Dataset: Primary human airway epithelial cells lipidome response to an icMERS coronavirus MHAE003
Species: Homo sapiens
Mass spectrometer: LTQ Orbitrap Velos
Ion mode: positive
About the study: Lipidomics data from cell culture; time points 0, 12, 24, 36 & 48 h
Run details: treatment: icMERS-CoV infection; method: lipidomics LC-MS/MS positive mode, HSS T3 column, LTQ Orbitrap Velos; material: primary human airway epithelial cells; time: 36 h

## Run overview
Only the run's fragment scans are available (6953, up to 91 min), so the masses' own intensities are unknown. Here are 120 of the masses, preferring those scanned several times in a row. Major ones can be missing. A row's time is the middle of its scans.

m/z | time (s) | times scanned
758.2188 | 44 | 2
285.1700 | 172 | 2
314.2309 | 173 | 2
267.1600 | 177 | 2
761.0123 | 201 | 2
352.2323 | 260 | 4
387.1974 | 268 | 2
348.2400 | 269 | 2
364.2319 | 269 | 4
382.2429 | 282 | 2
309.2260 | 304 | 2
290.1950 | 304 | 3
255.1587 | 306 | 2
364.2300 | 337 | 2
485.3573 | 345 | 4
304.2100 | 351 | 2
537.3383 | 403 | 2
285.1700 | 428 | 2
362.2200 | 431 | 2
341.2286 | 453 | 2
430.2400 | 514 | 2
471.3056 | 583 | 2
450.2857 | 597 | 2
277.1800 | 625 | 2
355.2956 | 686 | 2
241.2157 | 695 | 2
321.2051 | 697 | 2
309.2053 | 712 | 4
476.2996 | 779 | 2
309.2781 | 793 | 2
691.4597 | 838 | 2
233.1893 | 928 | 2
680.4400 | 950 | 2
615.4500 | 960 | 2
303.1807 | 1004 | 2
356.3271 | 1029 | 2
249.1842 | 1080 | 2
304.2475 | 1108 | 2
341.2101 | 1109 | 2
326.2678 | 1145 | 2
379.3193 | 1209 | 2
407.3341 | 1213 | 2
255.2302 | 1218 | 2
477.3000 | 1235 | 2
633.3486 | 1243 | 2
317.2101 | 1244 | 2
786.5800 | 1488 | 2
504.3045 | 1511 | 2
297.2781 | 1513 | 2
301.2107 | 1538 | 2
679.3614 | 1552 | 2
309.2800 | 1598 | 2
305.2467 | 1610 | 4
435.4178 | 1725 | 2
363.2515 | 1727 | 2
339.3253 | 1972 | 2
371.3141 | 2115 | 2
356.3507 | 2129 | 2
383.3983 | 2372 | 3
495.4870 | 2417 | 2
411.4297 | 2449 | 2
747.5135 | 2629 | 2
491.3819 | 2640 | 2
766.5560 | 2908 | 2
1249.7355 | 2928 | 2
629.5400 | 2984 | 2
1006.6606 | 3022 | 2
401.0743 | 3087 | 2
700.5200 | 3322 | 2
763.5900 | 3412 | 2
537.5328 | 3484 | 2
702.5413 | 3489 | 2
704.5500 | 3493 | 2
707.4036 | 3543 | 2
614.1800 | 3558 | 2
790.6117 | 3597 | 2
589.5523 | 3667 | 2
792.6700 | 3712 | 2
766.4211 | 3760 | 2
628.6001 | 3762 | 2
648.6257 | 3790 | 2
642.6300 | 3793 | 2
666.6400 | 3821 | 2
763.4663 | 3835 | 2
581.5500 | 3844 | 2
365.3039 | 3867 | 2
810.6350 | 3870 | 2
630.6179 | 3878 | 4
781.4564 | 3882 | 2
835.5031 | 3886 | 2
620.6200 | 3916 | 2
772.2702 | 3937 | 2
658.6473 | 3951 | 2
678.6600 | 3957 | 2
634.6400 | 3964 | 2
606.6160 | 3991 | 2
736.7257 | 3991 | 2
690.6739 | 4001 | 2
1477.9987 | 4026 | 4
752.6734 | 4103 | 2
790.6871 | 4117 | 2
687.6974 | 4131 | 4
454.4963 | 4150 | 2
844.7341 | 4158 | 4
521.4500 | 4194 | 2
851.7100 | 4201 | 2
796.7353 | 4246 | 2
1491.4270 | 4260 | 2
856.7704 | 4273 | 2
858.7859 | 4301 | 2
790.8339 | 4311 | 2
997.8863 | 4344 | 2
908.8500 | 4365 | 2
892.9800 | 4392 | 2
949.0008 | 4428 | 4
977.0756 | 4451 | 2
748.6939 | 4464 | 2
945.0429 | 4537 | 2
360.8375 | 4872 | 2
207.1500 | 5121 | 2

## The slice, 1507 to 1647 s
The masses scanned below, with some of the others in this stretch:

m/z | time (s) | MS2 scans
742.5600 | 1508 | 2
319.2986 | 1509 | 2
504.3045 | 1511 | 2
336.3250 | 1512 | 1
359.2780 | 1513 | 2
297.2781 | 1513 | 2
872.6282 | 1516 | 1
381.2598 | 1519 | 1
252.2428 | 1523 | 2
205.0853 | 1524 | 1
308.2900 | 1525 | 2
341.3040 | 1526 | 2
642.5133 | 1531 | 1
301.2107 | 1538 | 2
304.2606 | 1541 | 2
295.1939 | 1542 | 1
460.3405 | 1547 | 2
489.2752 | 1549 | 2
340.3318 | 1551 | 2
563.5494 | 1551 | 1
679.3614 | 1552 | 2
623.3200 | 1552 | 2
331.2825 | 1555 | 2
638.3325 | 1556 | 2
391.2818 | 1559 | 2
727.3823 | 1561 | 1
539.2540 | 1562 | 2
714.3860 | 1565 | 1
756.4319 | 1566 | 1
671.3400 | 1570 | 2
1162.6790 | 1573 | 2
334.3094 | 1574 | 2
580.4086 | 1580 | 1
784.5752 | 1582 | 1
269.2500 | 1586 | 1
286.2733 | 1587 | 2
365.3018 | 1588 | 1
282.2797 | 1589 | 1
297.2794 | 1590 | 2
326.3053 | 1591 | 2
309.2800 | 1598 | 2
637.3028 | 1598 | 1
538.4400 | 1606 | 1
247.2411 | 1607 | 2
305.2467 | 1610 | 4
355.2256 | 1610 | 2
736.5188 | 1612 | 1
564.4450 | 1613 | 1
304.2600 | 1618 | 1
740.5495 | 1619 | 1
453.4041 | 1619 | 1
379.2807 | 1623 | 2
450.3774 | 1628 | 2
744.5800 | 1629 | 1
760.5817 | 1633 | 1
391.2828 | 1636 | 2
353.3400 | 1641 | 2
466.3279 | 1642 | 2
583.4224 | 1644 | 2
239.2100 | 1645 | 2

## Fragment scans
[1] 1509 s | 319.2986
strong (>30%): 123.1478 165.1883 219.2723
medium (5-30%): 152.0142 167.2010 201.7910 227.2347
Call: Composition C22H39O+; not identified further. A better scan would help confirm this. Some main peaks are unassigned, so the spectrum may be mixed.

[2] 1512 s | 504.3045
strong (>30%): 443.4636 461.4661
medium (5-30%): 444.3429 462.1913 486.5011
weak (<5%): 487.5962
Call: Composition C23H48NNaO7P+; not identified further. A better scan would help confirm this. Some main peaks are unassigned, so the spectrum may be mixed.

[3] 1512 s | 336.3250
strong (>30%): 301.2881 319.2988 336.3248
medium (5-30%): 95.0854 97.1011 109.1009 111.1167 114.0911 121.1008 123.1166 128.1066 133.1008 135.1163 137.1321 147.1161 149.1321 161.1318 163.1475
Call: Fragments: 319.2988 C22H39O+, 301.2881 C22H37+, 95.0854 C7H11+. Tentatively the lipid FA 22:2 amide (C22H41NO, [M+H]+).

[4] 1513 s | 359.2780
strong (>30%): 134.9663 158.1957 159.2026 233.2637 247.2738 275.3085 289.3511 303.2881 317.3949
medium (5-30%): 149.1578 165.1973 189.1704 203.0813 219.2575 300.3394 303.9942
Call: Tentative composition C20H39O5+. Another ion of the same compound would help confirm this. Some main peaks are unassigned, so the spectrum may be mixed.

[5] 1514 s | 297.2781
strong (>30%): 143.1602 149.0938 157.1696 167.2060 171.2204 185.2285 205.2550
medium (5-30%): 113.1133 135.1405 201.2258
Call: Tentative composition C19H37O2+. A better scan would help confirm this. Some main peaks are unassigned, so the spectrum may be mixed.

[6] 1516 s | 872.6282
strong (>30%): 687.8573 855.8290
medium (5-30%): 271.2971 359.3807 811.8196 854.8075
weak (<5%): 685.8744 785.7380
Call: Composition C44H90NO15+; not identified further. A better scan would help confirm this. Some main peaks are unassigned, so the spectrum may be mixed.

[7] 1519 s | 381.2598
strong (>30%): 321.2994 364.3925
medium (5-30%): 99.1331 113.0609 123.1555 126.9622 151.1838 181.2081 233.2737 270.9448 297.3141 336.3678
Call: Composition C20H38NaO5+; not identified further. A better scan would help confirm this.

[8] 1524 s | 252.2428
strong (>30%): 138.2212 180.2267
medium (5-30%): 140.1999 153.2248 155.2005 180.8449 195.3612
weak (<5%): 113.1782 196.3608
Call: Composition C15H30N3+; not identified further. A better scan would help confirm this. Some main peaks are unassigned, so the spectrum may be mixed.

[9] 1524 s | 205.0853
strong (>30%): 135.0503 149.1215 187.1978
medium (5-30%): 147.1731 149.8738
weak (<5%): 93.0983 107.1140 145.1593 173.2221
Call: Composition C12H13O3+; not identified further. A better scan would help confirm this. Some main peaks are unassigned, so the spectrum may be mixed.

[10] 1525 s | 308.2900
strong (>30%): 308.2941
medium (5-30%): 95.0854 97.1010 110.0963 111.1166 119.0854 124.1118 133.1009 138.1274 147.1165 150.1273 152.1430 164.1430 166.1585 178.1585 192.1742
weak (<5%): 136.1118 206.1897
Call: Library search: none. No formula scored well. By mass alone: 97.1010 C7H13+, 95.0854 C7H11+.

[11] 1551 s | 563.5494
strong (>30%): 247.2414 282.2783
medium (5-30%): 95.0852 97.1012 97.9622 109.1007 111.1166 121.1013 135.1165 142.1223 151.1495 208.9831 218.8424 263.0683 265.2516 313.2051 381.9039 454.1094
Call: Assigned product ions: 282.2783 C18H36NO+, 247.2414 C18H31+. Composition C36H71N2O2+; not identified further. Class: Fatty Acyls.

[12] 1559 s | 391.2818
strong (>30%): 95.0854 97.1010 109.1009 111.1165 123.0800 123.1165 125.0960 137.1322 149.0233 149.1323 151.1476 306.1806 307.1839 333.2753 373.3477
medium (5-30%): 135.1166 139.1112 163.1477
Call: Likely formula C24H38O4 ([M+H]+, ion C24H39O4+).

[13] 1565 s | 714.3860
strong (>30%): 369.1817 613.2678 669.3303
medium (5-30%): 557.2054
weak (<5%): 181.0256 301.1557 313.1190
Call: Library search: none. Formula candidates: C30H61NNaO16+ 0.12. Neutral losses: C2H7N to 669.3303.

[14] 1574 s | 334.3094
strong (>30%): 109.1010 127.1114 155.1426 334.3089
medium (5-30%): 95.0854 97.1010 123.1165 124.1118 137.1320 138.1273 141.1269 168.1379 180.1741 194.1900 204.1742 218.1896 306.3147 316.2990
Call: Assigned product ions: 155.1426 C10H19O+, 127.1114 C8H15O+. Composition C22H40NO+; not identified further.

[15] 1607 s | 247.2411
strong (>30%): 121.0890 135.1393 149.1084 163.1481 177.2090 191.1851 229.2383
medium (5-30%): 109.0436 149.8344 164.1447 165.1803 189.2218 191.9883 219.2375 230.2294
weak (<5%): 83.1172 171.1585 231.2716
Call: Composition C18H31+; not identified further. A better scan would help confirm this. Some main peaks are unassigned, so the spectrum may be mixed.

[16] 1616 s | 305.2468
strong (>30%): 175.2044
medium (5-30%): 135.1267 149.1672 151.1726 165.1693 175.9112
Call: Composition C20H33O2+; not identified further. A better scan would help confirm this.

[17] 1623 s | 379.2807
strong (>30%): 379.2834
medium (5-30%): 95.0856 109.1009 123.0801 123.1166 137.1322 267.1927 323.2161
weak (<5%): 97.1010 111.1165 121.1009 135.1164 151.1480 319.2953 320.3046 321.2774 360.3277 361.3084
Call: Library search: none. No formula scored well. By mass alone: 137.1322 C10H17+, 123.1166 C9H15+, 123.0801 C8H11O+, 109.1009 C8H13+, 95.0856 C7H11+.

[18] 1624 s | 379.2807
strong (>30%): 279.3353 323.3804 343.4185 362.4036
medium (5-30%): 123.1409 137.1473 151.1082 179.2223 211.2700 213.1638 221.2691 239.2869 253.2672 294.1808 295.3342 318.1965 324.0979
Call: Tentative composition C21H40NaO4+. Another ion of the same compound would help confirm this.

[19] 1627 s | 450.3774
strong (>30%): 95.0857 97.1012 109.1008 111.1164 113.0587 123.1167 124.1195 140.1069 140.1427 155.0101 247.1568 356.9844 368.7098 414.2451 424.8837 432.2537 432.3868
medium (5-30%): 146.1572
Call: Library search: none. No formula scored well. By mass alone: 140.1069 C8H14NO+, 123.1167 C9H15+, 111.1164 C8H15+, 109.1008 C8H13+, 95.0857 C7H11+.

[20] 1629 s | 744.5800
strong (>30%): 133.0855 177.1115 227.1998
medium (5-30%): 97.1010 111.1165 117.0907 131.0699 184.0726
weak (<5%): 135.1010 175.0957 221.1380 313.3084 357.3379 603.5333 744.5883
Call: Assigned product ions: 227.1998 C14H27O2+, 177.1115 C8H17O4+, 133.0855 C6H13O3+, 131.0699 C6H11O3+, 117.0907 C6H13O2+, 97.1010 C7H13+. Likely formula C38H78O12 ([M+NH4]+, ion C38H82NO12+). Class: Organooxygen compounds.
Possible structures for C38H78O12 [M+NH4]+ (probability):
0.49 CCCCCCCCCCCCCCCCOCCOCCOCCOCCOCCOCCOCCOCCOCCOCCOCCO
0.51 something else

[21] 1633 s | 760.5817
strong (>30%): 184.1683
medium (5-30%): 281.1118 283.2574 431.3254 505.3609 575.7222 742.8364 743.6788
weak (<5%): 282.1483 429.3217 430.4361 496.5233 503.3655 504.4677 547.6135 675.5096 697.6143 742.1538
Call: Likely the lipid PC 34:1 (C42H82NO8P, [M+H]+).

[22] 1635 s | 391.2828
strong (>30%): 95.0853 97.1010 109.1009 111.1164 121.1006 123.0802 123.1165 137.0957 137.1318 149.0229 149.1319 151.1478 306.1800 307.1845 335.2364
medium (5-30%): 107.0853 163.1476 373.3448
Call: Fragment formulas: 149.0229 C8H5O3+, 109.1009 C8H13+. Likely formula C24H38O4 ([M+H]+, ion C24H39O4+).

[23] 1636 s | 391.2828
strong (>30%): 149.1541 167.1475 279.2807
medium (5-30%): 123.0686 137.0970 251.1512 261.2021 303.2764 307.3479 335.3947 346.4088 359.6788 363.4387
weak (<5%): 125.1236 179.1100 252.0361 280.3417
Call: Composition C24H39O4+; not identified further. A better scan would help confirm this. Some main peaks are unassigned, so the spectrum may be mixed.

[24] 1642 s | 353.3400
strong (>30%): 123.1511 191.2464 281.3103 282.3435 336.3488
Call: Composition C23H45O2+; not identified further. A better scan would help confirm this. Some main peaks are unassigned, so the spectrum may be mixed.

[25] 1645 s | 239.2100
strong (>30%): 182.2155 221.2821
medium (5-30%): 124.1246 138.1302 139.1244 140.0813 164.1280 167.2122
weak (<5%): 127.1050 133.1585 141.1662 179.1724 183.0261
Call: Composition C14H27N2O+; not identified further. A better scan would help confirm this. Some main peaks are unassigned, so the spectrum may be mixed.

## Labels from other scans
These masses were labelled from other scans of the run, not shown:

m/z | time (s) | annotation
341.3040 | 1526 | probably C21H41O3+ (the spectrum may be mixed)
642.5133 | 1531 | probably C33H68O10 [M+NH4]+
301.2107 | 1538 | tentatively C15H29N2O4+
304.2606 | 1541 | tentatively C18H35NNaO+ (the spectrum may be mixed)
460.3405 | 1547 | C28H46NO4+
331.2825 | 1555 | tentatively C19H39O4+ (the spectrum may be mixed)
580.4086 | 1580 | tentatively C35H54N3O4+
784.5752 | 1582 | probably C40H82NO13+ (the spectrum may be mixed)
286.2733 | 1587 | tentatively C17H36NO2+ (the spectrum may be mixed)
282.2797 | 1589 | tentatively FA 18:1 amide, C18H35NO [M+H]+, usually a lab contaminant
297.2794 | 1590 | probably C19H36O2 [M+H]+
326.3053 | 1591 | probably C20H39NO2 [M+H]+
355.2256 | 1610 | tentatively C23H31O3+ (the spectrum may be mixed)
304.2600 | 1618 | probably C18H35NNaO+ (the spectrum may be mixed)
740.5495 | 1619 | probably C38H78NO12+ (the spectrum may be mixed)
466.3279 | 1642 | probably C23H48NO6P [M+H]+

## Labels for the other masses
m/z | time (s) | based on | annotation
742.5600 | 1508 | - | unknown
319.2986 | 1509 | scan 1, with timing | probably [M+H-NH3]+ of the molecule that gives 336.3250 (tentatively FA 22:2 amide), usually a lab contaminant
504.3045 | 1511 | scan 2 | probably C23H48NNaO7P+ (the spectrum may be mixed)
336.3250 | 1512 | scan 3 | tentatively FA 22:2 amide, C22H41NO [M+H]+, usually a lab contaminant
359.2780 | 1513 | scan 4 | tentatively C20H39O5+ (the spectrum may be mixed)
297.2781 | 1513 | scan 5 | tentatively C19H37O2+ (the spectrum may be mixed)
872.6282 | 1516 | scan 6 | probably C44H90NO15+ (the spectrum may be mixed)
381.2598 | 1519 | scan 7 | probably C20H38NaO5+
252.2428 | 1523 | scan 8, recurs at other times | probably C15H30N3+ (the spectrum may be mixed) (perhaps background, or a peak's tail)
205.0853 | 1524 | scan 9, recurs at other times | probably C12H13O3+ (the spectrum may be mixed) (perhaps background, or a peak's tail)
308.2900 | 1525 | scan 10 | unknown
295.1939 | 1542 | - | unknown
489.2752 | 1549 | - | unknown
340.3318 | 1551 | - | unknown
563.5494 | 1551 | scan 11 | C36H71N2O2+
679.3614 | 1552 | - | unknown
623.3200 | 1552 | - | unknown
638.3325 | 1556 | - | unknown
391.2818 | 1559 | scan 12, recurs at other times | probably C24H38O4 [M+H]+ (perhaps background, or a peak's tail)
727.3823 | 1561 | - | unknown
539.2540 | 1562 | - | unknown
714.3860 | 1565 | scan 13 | unknown
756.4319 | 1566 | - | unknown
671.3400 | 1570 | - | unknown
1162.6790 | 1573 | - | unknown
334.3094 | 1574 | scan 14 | C22H40NO+
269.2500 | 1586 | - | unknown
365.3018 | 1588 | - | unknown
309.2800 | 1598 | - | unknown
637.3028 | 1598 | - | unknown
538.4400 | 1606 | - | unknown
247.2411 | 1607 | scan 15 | probably C18H31+ (the spectrum may be mixed)
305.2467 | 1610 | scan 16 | probably C20H33O2+
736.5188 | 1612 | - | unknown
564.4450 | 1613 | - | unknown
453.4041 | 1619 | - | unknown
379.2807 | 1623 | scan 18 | tentatively C21H40NaO4+
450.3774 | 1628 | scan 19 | unknown
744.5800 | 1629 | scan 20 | probably C38H78O12 [M+NH4]+
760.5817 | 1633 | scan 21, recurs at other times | likely PC 34:1, C42H82NO8P [M+H]+ (perhaps background, or a peak's tail)
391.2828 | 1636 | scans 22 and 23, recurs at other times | probably C24H38O4 [M+H]+ (perhaps background, or a peak's tail)
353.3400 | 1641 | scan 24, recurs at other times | probably C23H45O2+ (the spectrum may be mixed) (perhaps background, or a peak's tail)
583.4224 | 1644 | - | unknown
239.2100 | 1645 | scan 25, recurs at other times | probably C14H27N2O+ (the spectrum may be mixed) (perhaps background, or a peak's tail)

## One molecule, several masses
- At 1512 s, 2 masses probably come from one molecule, tentatively FA 22:2 amide (C22H41NO), usually a lab contaminant: 336.3250 [M+H]+ and 319.2986 [M+H-NH3]+.